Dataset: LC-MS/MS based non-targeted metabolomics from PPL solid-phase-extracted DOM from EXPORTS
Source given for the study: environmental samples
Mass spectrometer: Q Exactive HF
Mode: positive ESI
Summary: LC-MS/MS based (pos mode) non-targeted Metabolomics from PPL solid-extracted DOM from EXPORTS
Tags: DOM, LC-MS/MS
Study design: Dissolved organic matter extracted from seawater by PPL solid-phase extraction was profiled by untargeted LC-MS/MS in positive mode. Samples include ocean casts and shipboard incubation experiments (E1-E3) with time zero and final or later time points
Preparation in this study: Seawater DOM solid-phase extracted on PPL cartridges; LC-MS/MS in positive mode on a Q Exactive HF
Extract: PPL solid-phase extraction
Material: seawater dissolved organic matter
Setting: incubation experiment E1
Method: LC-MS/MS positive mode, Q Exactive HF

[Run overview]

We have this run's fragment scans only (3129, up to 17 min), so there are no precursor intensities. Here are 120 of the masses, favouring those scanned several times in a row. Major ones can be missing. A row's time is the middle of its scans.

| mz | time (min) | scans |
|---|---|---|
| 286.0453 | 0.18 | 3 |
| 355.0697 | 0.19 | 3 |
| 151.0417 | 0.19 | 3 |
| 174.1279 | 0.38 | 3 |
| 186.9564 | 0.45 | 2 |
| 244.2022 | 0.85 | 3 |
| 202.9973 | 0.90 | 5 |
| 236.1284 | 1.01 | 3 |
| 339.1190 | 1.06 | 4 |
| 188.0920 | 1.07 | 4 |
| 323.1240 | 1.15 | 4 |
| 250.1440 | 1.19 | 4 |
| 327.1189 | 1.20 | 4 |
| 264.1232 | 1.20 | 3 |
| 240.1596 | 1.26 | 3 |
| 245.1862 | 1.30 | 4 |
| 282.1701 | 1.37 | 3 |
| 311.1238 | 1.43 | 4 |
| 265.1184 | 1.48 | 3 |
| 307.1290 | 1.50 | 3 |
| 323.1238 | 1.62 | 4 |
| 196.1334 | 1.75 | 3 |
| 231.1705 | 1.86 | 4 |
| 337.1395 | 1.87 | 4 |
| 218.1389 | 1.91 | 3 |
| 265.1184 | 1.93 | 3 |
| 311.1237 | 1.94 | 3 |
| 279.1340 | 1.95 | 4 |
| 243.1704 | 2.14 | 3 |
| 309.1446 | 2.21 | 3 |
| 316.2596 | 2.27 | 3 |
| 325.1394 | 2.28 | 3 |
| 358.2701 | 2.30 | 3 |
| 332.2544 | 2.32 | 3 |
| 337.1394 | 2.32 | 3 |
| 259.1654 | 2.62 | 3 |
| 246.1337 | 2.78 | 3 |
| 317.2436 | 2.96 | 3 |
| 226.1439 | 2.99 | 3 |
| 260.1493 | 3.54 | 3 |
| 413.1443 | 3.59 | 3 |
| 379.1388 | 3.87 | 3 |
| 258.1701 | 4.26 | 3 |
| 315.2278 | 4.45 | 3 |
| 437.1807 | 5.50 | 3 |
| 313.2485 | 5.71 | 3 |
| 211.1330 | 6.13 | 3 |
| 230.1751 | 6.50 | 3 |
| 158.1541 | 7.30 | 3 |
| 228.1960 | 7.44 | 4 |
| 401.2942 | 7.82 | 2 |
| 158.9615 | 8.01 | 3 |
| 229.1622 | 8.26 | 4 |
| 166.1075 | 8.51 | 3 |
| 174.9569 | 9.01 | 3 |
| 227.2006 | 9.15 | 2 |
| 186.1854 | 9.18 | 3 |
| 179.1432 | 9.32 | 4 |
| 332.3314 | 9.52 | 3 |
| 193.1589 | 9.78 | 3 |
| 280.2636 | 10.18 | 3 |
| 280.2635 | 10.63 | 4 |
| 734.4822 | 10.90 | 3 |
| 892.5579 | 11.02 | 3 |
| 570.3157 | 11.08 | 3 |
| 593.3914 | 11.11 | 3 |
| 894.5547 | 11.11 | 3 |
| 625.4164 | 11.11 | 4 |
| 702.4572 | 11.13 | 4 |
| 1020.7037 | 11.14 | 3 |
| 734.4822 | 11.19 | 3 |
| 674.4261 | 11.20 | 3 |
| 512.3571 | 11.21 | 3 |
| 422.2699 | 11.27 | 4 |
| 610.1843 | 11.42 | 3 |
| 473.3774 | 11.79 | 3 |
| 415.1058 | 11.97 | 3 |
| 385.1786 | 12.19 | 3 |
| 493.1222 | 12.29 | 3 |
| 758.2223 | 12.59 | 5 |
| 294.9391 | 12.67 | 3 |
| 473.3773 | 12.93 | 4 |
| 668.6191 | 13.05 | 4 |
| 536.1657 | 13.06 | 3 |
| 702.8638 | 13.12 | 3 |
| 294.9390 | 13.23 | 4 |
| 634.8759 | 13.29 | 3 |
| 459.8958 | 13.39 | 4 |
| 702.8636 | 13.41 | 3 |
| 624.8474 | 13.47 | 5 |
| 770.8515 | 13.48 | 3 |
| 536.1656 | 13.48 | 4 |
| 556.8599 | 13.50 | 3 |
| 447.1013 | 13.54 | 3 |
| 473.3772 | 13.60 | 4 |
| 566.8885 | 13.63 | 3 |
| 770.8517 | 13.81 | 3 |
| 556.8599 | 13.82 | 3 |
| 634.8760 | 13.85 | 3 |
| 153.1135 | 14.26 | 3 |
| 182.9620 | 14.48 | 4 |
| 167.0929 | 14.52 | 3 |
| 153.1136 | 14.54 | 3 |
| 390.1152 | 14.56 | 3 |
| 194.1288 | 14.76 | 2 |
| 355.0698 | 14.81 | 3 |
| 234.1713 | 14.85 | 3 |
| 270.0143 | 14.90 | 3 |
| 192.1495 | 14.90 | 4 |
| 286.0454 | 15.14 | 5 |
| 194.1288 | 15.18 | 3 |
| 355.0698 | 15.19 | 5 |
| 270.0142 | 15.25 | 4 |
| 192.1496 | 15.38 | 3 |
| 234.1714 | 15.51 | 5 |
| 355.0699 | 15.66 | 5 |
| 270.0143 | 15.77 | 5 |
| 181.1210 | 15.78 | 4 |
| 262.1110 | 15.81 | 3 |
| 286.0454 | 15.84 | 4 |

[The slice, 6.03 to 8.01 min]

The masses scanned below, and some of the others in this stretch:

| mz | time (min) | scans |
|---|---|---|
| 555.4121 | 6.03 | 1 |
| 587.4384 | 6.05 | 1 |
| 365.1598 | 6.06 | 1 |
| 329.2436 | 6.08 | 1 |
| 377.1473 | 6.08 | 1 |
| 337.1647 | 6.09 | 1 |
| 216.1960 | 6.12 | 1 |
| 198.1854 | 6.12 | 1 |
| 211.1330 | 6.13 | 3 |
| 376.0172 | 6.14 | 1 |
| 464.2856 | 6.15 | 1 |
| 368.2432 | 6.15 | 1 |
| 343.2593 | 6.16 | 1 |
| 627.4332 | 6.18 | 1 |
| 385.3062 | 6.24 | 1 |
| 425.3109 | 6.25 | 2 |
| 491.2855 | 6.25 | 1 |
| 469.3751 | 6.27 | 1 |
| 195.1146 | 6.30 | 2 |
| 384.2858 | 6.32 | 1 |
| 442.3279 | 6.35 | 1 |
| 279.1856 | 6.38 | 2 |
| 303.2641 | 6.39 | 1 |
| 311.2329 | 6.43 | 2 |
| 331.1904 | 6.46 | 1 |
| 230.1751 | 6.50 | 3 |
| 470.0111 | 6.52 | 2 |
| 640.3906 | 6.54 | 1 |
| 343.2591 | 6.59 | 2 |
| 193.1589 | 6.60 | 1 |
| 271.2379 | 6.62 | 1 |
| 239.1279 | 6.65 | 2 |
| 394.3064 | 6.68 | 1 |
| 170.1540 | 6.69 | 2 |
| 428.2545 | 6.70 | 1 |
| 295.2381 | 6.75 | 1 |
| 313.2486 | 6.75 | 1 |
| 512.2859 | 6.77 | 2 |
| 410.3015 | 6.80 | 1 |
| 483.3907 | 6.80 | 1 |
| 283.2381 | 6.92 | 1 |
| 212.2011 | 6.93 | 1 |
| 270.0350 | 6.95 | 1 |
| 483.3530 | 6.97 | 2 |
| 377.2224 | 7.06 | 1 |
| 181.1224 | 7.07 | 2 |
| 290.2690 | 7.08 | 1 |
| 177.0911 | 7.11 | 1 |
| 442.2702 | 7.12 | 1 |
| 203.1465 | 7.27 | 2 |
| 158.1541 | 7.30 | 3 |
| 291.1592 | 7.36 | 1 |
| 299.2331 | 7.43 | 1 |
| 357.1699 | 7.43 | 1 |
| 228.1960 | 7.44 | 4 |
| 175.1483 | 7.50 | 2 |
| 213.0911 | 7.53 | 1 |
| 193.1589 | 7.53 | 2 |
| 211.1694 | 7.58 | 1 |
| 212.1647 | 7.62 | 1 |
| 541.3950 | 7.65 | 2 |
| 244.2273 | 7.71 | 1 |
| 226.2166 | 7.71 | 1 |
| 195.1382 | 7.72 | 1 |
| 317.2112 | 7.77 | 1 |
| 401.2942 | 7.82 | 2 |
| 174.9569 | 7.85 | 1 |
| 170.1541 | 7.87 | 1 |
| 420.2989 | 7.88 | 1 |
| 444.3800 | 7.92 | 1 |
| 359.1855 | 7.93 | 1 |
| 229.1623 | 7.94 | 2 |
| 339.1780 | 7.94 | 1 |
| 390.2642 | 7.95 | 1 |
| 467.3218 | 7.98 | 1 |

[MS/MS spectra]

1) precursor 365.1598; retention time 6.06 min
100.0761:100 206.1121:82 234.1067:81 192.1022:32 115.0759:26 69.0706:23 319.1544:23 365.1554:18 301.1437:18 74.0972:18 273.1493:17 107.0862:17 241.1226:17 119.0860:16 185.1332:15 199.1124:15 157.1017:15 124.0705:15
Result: Best ion formula, uncertain: C19H25O7+. Estimated probability 0.60.
Fragment ions:
  m/z 69.0706 C5H9+
  m/z 107.0862 C8H11+
  m/z 115.0759 C6H11O2+
  m/z 119.0860 C9H11+
  m/z 157.1017 C12H13+
  m/z 185.1332 C14H17+
  m/z 199.1124 C14H15O+
  m/z 241.1226 C16H17O2+
  m/z 273.1493 C17H21O3+ (C2H4O4 lost)
  m/z 301.1437 C18H21O4+ (CH2O2 + H2O lost)
  m/z 319.1544 C18H23O5+ (CH2O2 lost)

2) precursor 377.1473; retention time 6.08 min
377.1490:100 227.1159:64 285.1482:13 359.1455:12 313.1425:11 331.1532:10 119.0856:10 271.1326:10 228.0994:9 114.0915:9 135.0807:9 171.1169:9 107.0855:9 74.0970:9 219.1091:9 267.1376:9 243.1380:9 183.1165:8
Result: Fragments with one fitting formula: 135.0807 C9H11O+, 119.0856 C9H11+, 114.0915 C6H12NO+, 107.0855 C8H11+, 74.0970 C4H12N+.

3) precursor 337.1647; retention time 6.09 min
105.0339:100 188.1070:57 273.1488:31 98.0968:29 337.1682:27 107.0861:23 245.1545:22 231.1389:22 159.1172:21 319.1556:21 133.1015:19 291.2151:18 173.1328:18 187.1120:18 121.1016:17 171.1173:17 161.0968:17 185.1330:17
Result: Composition C18H25O6+; not identified further. Another ion of the same compound would help confirm this. Estimated probability 0.97.
Fragment ions:
  m/z 105.0339 C7H5O+
  m/z 107.0861 C8H11+
  m/z 121.1016 C9H13+
  m/z 133.1015 C10H13+
  m/z 159.1172 C12H15+
  m/z 161.0968 C11H13O+
  m/z 171.1173 C13H15+
  m/z 173.1328 C13H17+
  m/z 185.1330 C14H17+
  m/z 187.1120 C13H15O+
  m/z 231.1389 C15H19O2+
  m/z 245.1545 C16H21O2+ (C2H4O4 lost)
  m/z 273.1488 C17H21O3+ (CH2O2 + H2O lost)
  m/z 319.1556 C18H23O5+ (H2O lost)
  m/z 337.1682 C18H25O6+ (precursor)

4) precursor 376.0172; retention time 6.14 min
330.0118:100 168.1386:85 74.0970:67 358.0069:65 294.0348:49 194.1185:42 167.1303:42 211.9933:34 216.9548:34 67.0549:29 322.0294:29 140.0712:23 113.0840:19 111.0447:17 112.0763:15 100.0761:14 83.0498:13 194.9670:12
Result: Neutral losses: H2O to 358.0069, CH2O2 to 330.0118. Fragments with one fitting formula: 168.1386 C10H18NO+, 140.0712 C7H10NO2+, 112.0763 C6H10NO+, 111.0447 C6H7O2+, 100.0761 C5H10NO+, 83.0498 C5H7O+, 74.0970 C4H12N+, 67.0549 C5H7+.

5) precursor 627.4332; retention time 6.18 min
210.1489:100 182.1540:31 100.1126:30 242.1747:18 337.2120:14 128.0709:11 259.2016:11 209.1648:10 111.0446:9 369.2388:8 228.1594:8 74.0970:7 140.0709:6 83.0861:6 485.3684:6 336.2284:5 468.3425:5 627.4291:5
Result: Ion C32H59N4O8+, likely [M+H]+ of C32H58N4O8; structure open. Estimated probability 0.98. Likely class: Fatty Acyls.
Fragment ions:
  m/z 74.0970 C4H12N+
  m/z 83.0861 C6H11+
  m/z 100.1126 C6H14N+
  m/z 111.0446 C6H7O2+
  m/z 128.0709 C6H10NO2+
  m/z 140.0709 C7H10NO2+
  m/z 182.1540 C11H20NO+
  m/z 209.1648 C12H21N2O+
  m/z 210.1489 C12H20NO2+
  m/z 228.1594 C12H22NO3+
  m/z 259.2016 C13H27N2O3+
  m/z 336.2284 C18H30N3O3+
  m/z 369.2388 C19H33N2O5+
  m/z 627.4291 C32H59N4O8+ (precursor)

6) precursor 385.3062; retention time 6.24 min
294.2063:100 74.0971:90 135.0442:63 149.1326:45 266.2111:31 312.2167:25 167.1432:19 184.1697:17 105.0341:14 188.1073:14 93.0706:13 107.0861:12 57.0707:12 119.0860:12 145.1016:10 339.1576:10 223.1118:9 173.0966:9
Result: Fragments with one fitting formula: 167.1432 C11H19O+, 149.1326 C11H17+, 145.1016 C11H13+, 119.0860 C9H11+, 107.0861 C8H11+, 93.0706 C7H9+, 74.0971 C4H12N+.

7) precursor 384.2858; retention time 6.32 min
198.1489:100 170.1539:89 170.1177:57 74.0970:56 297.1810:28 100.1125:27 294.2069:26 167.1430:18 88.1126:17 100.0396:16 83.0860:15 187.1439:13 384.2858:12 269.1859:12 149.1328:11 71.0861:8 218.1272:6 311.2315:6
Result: Ion C20H38N3O4+, likely [M+H]+ of C20H37N3O4; structure open. Estimated probability 0.75.
Fragment ions:
  m/z 71.0861 C5H11+
  m/z 74.0970 C4H12N+
  m/z 83.0860 C6H11+
  m/z 88.1126 C5H14N+
  m/z 100.0396 C4H6NO2+
  m/z 100.1125 C6H14N+
  m/z 149.1328 C11H17+
  m/z 167.1430 C11H19O+
  m/z 170.1177 C9H16NO2+
  m/z 170.1539 C10H20NO+
  m/z 187.1439 C9H19N2O2+
  m/z 198.1489 C11H20NO2+
  m/z 294.2069 C17H28NO3+ (C3H10N2O lost)
  m/z 297.1810 C15H25N2O4+ (C5H13N lost)
  m/z 384.2858 C20H38N3O4+ (precursor)

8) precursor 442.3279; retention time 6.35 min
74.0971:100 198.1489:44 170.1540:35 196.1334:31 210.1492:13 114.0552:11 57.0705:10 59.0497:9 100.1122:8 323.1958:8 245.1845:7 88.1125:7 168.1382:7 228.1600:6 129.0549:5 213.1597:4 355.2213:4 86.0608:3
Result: Ion C23H44N3O5+, likely [M+H]+ of C23H43N3O5; structure open. This scan alone may not settle the call. Estimated probability 0.90.
Fragment ions:
  m/z 57.0705 C4H9+
  m/z 59.0497 C3H7O+
  m/z 74.0971 C4H12N+
  m/z 88.1125 C5H14N+
  m/z 100.1122 C6H14N+
  m/z 114.0552 C5H8NO2+
  m/z 129.0549 C6H9O3+
  m/z 168.1382 C10H18NO+
  m/z 170.1540 C10H20NO+
  m/z 196.1334 C11H18NO2+
  m/z 198.1489 C11H20NO2+
  m/z 210.1492 C12H20NO2+
  m/z 213.1597 C11H21N2O2+
  m/z 228.1600 C12H22NO3+

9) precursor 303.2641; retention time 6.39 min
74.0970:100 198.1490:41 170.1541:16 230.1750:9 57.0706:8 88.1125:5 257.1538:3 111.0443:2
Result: Composition C16H35N2O3+; not identified further. Another ion of the same compound would help confirm this. Estimated probability 0.92.
Fragment ions:
  m/z 57.0706 C4H9+
  m/z 74.0970 C4H12N+
  m/z 88.1125 C5H14N+
  m/z 170.1541 C10H20NO+
  m/z 230.1750 C12H24NO3+ (C4H11N lost)

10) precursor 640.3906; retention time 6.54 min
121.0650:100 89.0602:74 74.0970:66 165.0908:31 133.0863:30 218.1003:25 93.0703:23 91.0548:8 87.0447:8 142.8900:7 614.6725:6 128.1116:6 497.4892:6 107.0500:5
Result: Composition C30H58NO13+; not identified further. Estimated probability 0.99.
Fragment ions:
  m/z 87.0447 C4H7O2+
  m/z 89.0602 C4H9O2+
  m/z 91.0548 C7H7+
  m/z 93.0703 C7H9+
  m/z 107.0500 C7H7O+
  m/z 121.0650 C8H9O+
  m/z 133.0863 C6H13O3+
  m/z 165.0908 C10H13O2+

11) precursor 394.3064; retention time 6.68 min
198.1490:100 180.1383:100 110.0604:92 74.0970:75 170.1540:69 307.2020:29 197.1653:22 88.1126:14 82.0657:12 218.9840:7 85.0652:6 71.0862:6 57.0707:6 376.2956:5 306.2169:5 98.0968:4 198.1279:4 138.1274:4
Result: Composition C22H40N3O3+; not identified further. Estimated probability 0.97.
Fragment ions:
  m/z 57.0707 C4H9+
  m/z 71.0862 C5H11+
  m/z 74.0970 C4H12N+
  m/z 82.0657 C5H8N+
  m/z 85.0652 C5H9O+
  m/z 88.1126 C5H14N+
  m/z 98.0968 C6H12N+
  m/z 110.0604 C6H8NO+
  m/z 170.1540 C10H20NO+
  m/z 180.1383 C11H18NO+
  m/z 197.1653 C11H21N2O+
  m/z 198.1490 C11H20NO2+
  m/z 307.2020 C17H27N2O3+ (C5H13N lost)

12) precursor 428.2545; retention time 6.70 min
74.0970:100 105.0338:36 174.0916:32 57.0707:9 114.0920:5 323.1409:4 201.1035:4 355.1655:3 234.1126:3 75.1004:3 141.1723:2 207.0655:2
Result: C24H34N3O4+ fits the precursor's mass; [M+H]+ of C24H33N3O4. Structure not assigned.
Fragment ions:
  m/z 57.0707 C4H9+
  m/z 74.0970 C4H12N+
  m/z 105.0338 C7H5O+
  m/z 114.0920 C6H12NO+
  m/z 174.0916 C11H12NO+

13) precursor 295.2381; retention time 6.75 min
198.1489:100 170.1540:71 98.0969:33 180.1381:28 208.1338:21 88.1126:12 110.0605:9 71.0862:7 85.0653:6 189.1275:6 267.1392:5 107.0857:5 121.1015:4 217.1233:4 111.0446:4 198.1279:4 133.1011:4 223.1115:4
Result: Composition C17H31N2O2+; not identified further. Estimated probability 0.91.
Fragment ions:
  m/z 71.0862 C5H11+
  m/z 85.0653 C5H9O+
  m/z 88.1126 C5H14N+
  m/z 98.0969 C6H12N+
  m/z 107.0857 C8H11+
  m/z 110.0605 C6H8NO+
  m/z 111.0446 C6H7O2+
  m/z 121.1015 C9H13+
  m/z 133.1011 C10H13+
  m/z 170.1540 C10H20NO+
  m/z 180.1381 C11H18NO+
  m/z 198.1489 C11H20NO2+ (C6H11N lost)
  m/z 208.1338 C12H18NO2+ (C5H13N lost)

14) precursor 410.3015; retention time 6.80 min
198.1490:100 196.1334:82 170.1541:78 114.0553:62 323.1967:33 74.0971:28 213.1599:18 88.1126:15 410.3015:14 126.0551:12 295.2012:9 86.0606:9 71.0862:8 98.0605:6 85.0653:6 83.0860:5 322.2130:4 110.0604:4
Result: Best ion formula, uncertain: C22H40N3O4+. Estimated probability 0.78.
Fragment ions:
  m/z 71.0862 C5H11+
  m/z 74.0971 C4H12N+
  m/z 83.0860 C6H11+
  m/z 85.0653 C5H9O+
  m/z 86.0606 C4H8NO+
  m/z 88.1126 C5H14N+
  m/z 98.0605 C5H8NO+
  m/z 114.0553 C5H8NO2+
  m/z 126.0551 C6H8NO2+
  m/z 170.1541 C10H20NO+
  m/z 196.1334 C11H18NO2+
  m/z 198.1490 C11H20NO2+
  m/z 213.1599 C11H21N2O2+
  m/z 322.2130 C17H28N3O3+ (C5H12O lost)
  m/z 323.1967 C17H27N2O4+ (C5H13N lost)
  m/z 410.3015 C22H40N3O4+ (precursor)

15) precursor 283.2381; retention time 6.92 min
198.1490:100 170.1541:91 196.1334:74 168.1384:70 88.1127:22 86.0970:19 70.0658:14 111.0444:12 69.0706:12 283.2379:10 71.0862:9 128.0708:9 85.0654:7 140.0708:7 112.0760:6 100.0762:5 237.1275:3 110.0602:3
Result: Composition C16H31N2O2+; not identified further. Estimated probability 0.99.
Fragment ions:
  m/z 69.0706 C5H9+
  m/z 70.0658 C4H8N+
  m/z 71.0862 C5H11+
  m/z 85.0654 C5H9O+
  m/z 86.0970 C5H12N+
  m/z 88.1127 C5H14N+
  m/z 100.0762 C5H10NO+
  m/z 111.0444 C6H7O2+
  m/z 112.0760 C6H10NO+
  m/z 128.0708 C6H10NO2+
  m/z 140.0708 C7H10NO2+
  m/z 168.1384 C10H18NO+
  m/z 170.1541 C10H20NO+
  m/z 196.1334 C11H18NO2+ (C5H13N lost)
  m/z 198.1490 C11H20NO2+ (C5H11N lost)
  m/z 283.2379 C16H31N2O2+ (precursor)

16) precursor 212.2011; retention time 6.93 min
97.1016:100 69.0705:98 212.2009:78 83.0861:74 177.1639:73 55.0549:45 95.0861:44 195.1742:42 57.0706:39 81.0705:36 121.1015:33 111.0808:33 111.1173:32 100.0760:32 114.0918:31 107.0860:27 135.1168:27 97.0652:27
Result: Composition C13H26NO+; not identified further. Estimated probability 1.00.
Fragment ions:
  m/z 55.0549 C4H7+
  m/z 57.0706 C4H9+
  m/z 69.0705 C5H9+
  m/z 81.0705 C6H9+
  m/z 83.0861 C6H11+
  m/z 95.0861 C7H11+
  m/z 97.0652 C6H9O+
  m/z 97.1016 C7H13+
  m/z 100.0760 C5H10NO+
  m/z 107.0860 C8H11+
  m/z 111.0808 C7H11O+
  m/z 111.1173 C8H15+
  m/z 114.0918 C6H12NO+ (C7H14 lost)
  m/z 135.1168 C10H15+
  m/z 177.1639 C13H21+ (H2O + NH3 lost)
  m/z 195.1742 C13H23O+ (NH3 lost)
  m/z 212.2009 C13H26NO+ (precursor)

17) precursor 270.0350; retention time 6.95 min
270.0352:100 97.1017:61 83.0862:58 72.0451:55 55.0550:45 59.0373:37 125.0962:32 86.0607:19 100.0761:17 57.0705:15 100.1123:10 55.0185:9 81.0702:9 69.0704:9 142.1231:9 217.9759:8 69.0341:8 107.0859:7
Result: Ion C12H13ClNO2S+; neutral C12H12ClNO2S, RDBE 7; structure open.
Fragment ions:
  m/z 55.0185 C3H3O+
  m/z 55.0550 C4H7+
  m/z 57.0705 C4H9+
  m/z 69.0341 C4H5O+
  m/z 69.0704 C5H9+
  m/z 72.0451 C3H6NO+
  m/z 81.0702 C6H9+
  m/z 83.0862 C6H11+
  m/z 86.0607 C4H8NO+
  m/z 100.0761 C5H10NO+
  m/z 107.0859 C8H11+
  m/z 270.0352 C12H13ClNO2S+ (precursor)

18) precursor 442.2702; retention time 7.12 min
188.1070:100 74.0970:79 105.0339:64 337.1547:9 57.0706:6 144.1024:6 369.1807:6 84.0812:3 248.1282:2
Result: Fragments with one fitting formula: 144.1024 C7H14NO2+, 74.0970 C4H12N+.

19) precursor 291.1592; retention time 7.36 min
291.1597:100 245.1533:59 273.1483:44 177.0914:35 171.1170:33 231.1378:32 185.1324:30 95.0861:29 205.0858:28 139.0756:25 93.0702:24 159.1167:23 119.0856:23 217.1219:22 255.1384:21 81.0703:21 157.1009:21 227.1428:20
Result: Composition C17H23O4+; not identified further. Estimated probability 0.99.
Fragment ions:
  m/z 81.0703 C6H9+
  m/z 93.0702 C7H9+
  m/z 95.0861 C7H11+
  m/z 119.0856 C9H11+
  m/z 139.0756 C8H11O2+
  m/z 157.1009 C12H13+
  m/z 159.1167 C12H15+
  m/z 171.1170 C13H15+
  m/z 177.0914 C11H13O2+
  m/z 185.1324 C14H17+
  m/z 205.0858 C12H13O3+ (C5H10O lost)
  m/z 231.1378 C15H19O2+ (C2H4O2 lost)
  m/z 255.1384 C17H19O2+ (2 H2O lost)
  m/z 291.1597 C17H23O4+ (precursor)

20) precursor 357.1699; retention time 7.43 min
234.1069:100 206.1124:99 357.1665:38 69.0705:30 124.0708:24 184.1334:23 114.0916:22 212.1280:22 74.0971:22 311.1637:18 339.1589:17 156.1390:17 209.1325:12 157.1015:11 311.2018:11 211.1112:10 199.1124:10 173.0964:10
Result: Best ion formula, uncertain: C21H25O5+. Much of the strong signal is not assigned to this ion.

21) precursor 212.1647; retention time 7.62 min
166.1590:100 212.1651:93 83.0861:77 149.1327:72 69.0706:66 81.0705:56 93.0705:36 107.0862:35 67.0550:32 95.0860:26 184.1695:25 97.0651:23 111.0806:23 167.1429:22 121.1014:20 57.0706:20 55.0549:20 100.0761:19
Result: Composition C12H22NO2+; not identified further. Estimated probability 1.00.
Possible structures (probability):
  azacyclotridecane-2,13-dione, O=C1CCCCCCCCCCC(=O)N1 as [M+H]+ (0.16)
  12-amino-12-oxododecanoic acid, NC(=O)CCCCCCCCCCC(=O)O as [M+H-H2O]+ (in silico) (0.09)
  something else (0.75)
Fragment ions:
  m/z 55.0549 C4H7+
  m/z 57.0706 C4H9+
  m/z 67.0550 C5H7+
  m/z 69.0706 C5H9+
  m/z 81.0705 C6H9+
  m/z 83.0861 C6H11+
  m/z 93.0705 C7H9+
  m/z 95.0860 C7H11+
  m/z 97.0651 C6H9O+
  m/z 100.0761 C5H10NO+
  m/z 107.0862 C8H11+
  m/z 111.0806 C7H11O+
  m/z 121.1014 C9H13+ (C3H9NO2 lost)
  m/z 149.1327 C11H17+ (CH5NO2 lost)
  m/z 166.1590 C11H20N+ (CH2O2 lost)
  m/z 167.1429 C11H19O+ (CH3NO lost)
  m/z 184.1695 C11H22NO+ (CO lost)
  m/z 212.1651 C12H22NO2+ (precursor)

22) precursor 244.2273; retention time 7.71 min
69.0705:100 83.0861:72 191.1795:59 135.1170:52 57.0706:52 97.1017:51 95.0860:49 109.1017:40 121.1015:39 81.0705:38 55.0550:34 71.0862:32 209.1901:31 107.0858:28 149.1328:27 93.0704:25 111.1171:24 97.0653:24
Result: Composition C14H30NO2+; not identified further. Estimated probability 1.00.
Fragment ions:
  m/z 55.0550 C4H7+
  m/z 57.0706 C4H9+
  m/z 69.0705 C5H9+
  m/z 71.0862 C5H11+
  m/z 81.0705 C6H9+
  m/z 83.0861 C6H11+
  m/z 93.0704 C7H9+
  m/z 95.0860 C7H11+
  m/z 97.0653 C6H9O+
  m/z 97.1017 C7H13+
  m/z 107.0858 C8H11+
  m/z 109.1017 C8H13+
  m/z 111.1171 C8H15+
  m/z 121.1015 C9H13+
  m/z 149.1328 C11H17+
  m/z 191.1795 C14H23+ (2 H2O + NH3 lost)
  m/z 209.1901 C14H25O+ (H2O + NH3 lost)

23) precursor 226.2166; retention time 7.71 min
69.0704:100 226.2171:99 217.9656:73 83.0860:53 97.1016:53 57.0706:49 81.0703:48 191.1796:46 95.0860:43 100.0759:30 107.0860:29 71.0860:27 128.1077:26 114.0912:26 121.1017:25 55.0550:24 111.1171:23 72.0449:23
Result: Composition C14H28NO+; not identified further. Estimated probability 1.00. Likely class: Fatty Acyls.
Fragment ions:
  m/z 55.0550 C4H7+
  m/z 57.0706 C4H9+
  m/z 69.0704 C5H9+
  m/z 71.0860 C5H11+
  m/z 72.0449 C3H6NO+
  m/z 81.0703 C6H9+
  m/z 83.0860 C6H11+
  m/z 95.0860 C7H11+
  m/z 97.1016 C7H13+
  m/z 100.0759 C5H10NO+
  m/z 107.0860 C8H11+
  m/z 111.1171 C8H15+
  m/z 114.0912 C6H12NO+
  m/z 121.1017 C9H13+
  m/z 128.1077 C7H14NO+ (C7H14 lost)
  m/z 191.1796 C14H23+ (H2O + NH3 lost)
  m/z 226.2171 C14H28NO+ (precursor)

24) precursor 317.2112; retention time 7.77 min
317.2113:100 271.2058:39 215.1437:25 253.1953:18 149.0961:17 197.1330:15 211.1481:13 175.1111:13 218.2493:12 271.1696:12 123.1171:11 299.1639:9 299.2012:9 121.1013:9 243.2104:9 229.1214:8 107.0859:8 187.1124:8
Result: Composition C20H29O3+; not identified further. Estimated probability 1.00.
Fragment ions:
  m/z 107.0859 C8H11+
  m/z 121.1013 C9H13+
  m/z 123.1171 C9H15+
  m/z 149.0961 C10H13O+
  m/z 187.1124 C13H15O+
  m/z 197.1330 C15H17+
  m/z 211.1481 C16H19+
  m/z 215.1437 C15H19O+
  m/z 253.1953 C19H25+ (CH2O2 + H2O lost)
  m/z 271.1696 C18H23O2+ (C2H6O lost)
  m/z 271.2058 C19H27O+ (CH2O2 lost)
  m/z 299.2012 C20H27O2+ (H2O lost)
  m/z 317.2113 C20H29O3+ (precursor)

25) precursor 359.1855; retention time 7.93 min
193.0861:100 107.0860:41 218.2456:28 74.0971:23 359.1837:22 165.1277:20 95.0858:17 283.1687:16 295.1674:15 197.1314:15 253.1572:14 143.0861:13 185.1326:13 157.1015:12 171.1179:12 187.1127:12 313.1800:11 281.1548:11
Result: Composition C21H27O5+; not identified further. Estimated probability 0.99.
Fragment ions:
  m/z 95.0858 C7H11+
  m/z 107.0860 C8H11+
  m/z 143.0861 C11H11+
  m/z 157.1015 C12H13+
  m/z 165.1277 C11H17O+
  m/z 171.1179 C13H15+
  m/z 185.1326 C14H17+
  m/z 187.1127 C13H15O+
  m/z 193.0861 C11H13O3+
  m/z 281.1548 C19H21O2+ (C2H6O3 lost)
  m/z 313.1800 C20H25O3+ (CH2O2 lost)
  m/z 359.1837 C21H27O5+ (precursor)

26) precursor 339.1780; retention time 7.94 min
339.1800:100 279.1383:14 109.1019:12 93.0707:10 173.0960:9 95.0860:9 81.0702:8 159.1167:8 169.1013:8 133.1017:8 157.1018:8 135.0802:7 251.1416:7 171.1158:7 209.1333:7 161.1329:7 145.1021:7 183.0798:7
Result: Best ion formula, uncertain: C16H28NaO6+. The call may need more than this one scan. Estimated probability 0.68.
Fragment ions:
  m/z 81.0702 C6H9+
  m/z 93.0707 C7H9+
  m/z 95.0860 C7H11+
  m/z 109.1019 C8H13+
  m/z 133.1017 C10H13+
  m/z 135.0802 C9H11O+
  m/z 145.1021 C11H13+
  m/z 157.1018 C12H13+
  m/z 159.1167 C12H15+
  m/z 161.1329 C12H17+
  m/z 169.1013 C13H13+
  m/z 173.0960 C12H13O+
  m/z 339.1800 C16H28NaO6+ (precursor)

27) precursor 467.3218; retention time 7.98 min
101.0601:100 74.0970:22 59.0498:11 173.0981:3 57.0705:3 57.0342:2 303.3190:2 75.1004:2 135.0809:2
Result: Composition C23H47O9+; not identified further. Another ion of the same compound would help confirm this. Estimated probability 0.91.
Fragment ions:
  m/z 59.0498 C3H7O+
  m/z 101.0601 C5H9O2+

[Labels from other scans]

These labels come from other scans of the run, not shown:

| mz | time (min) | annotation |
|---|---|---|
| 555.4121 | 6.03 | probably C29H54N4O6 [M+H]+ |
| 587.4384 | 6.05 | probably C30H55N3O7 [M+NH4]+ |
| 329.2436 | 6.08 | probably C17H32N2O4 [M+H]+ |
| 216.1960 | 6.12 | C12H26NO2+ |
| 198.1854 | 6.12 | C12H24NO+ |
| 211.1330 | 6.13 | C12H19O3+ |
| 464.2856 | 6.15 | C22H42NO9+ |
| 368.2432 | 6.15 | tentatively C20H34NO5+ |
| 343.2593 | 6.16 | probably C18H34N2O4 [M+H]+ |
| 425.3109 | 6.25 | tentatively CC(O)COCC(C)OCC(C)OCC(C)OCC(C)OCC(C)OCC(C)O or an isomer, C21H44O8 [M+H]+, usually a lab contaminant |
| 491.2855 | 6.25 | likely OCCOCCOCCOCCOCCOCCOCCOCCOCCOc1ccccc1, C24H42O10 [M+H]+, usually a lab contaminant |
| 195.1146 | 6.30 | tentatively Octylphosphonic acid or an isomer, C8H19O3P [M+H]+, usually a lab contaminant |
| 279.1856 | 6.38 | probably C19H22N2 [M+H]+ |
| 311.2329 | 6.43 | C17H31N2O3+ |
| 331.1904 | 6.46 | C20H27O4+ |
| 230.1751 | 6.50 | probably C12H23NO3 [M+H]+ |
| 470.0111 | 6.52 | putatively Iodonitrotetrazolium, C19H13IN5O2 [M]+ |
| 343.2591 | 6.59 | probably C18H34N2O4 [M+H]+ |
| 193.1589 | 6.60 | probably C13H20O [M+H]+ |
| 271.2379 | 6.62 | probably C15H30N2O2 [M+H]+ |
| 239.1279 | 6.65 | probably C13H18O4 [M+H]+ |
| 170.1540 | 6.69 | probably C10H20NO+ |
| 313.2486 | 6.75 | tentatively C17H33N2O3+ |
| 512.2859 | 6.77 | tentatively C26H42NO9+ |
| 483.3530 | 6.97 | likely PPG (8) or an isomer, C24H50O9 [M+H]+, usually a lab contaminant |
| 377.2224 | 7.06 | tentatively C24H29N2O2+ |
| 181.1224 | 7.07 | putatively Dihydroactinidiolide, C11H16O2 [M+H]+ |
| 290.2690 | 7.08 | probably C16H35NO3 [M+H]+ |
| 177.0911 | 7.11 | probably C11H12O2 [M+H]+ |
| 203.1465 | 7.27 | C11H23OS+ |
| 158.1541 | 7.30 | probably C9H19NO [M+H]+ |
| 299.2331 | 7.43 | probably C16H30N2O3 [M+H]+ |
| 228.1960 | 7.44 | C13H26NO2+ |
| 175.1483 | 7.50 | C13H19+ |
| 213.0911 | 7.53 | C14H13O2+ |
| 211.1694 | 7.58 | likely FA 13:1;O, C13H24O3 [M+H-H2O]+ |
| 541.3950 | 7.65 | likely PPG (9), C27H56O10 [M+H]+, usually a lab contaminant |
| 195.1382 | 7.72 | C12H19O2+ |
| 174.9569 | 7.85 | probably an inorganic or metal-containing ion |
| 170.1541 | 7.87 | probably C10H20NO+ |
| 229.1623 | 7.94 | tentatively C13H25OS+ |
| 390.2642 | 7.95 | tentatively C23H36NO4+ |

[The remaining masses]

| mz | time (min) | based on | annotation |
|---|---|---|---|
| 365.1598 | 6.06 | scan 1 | tentatively C19H25O7+ |
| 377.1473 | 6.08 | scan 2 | unknown |
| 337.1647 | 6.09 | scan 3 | probably C18H25O6+ |
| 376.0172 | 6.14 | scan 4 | unknown |
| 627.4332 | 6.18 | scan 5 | probably C32H58N4O8 [M+H]+ |
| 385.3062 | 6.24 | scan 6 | unknown |
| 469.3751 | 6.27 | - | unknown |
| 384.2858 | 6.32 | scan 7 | probably C20H37N3O4 [M+H]+ |
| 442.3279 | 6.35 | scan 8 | probably C23H43N3O5 [M+H]+ |
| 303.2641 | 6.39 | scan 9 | probably C16H35N2O3+ |
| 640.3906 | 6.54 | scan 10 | C30H58NO13+ |
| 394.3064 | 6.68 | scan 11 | C22H40N3O3+ |
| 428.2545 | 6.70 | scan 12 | probably C24H33N3O4 [M+H]+ |
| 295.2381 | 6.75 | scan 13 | C17H31N2O2+ |
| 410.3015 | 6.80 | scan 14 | tentatively C22H40N3O4+ |
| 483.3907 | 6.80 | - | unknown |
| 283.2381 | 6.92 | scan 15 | C16H31N2O2+ |
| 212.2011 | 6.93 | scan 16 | C13H26NO+ |
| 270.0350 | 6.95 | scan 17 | C12H13ClNO2S+ |
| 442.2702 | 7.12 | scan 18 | unknown |
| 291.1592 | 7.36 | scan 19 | C17H23O4+ |
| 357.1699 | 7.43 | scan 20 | tentatively C21H25O5+ (the spectrum may be mixed) |
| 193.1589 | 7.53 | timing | probably [M+H-2H2O]+ of the molecule that gives 211.1694 (likely FA 13:1;O) |
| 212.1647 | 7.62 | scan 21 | C12H22NO2+ |
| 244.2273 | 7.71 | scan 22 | C14H30NO2+ |
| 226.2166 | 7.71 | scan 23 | C14H28NO+ |
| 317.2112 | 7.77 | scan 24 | C20H29O3+ |
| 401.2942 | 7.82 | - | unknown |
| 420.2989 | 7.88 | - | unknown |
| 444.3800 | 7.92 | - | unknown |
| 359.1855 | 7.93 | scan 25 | C21H27O5+ |
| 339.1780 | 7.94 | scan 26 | tentatively C16H28NaO6+ |
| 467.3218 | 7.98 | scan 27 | probably C23H47O9+ |

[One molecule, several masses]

- At 7.58 min, 2 masses probably come from one molecule, likely FA 13:1;O (C13H24O3): 211.1694 [M+H-H2O]+ and 193.1589 [M+H-2H2O]+.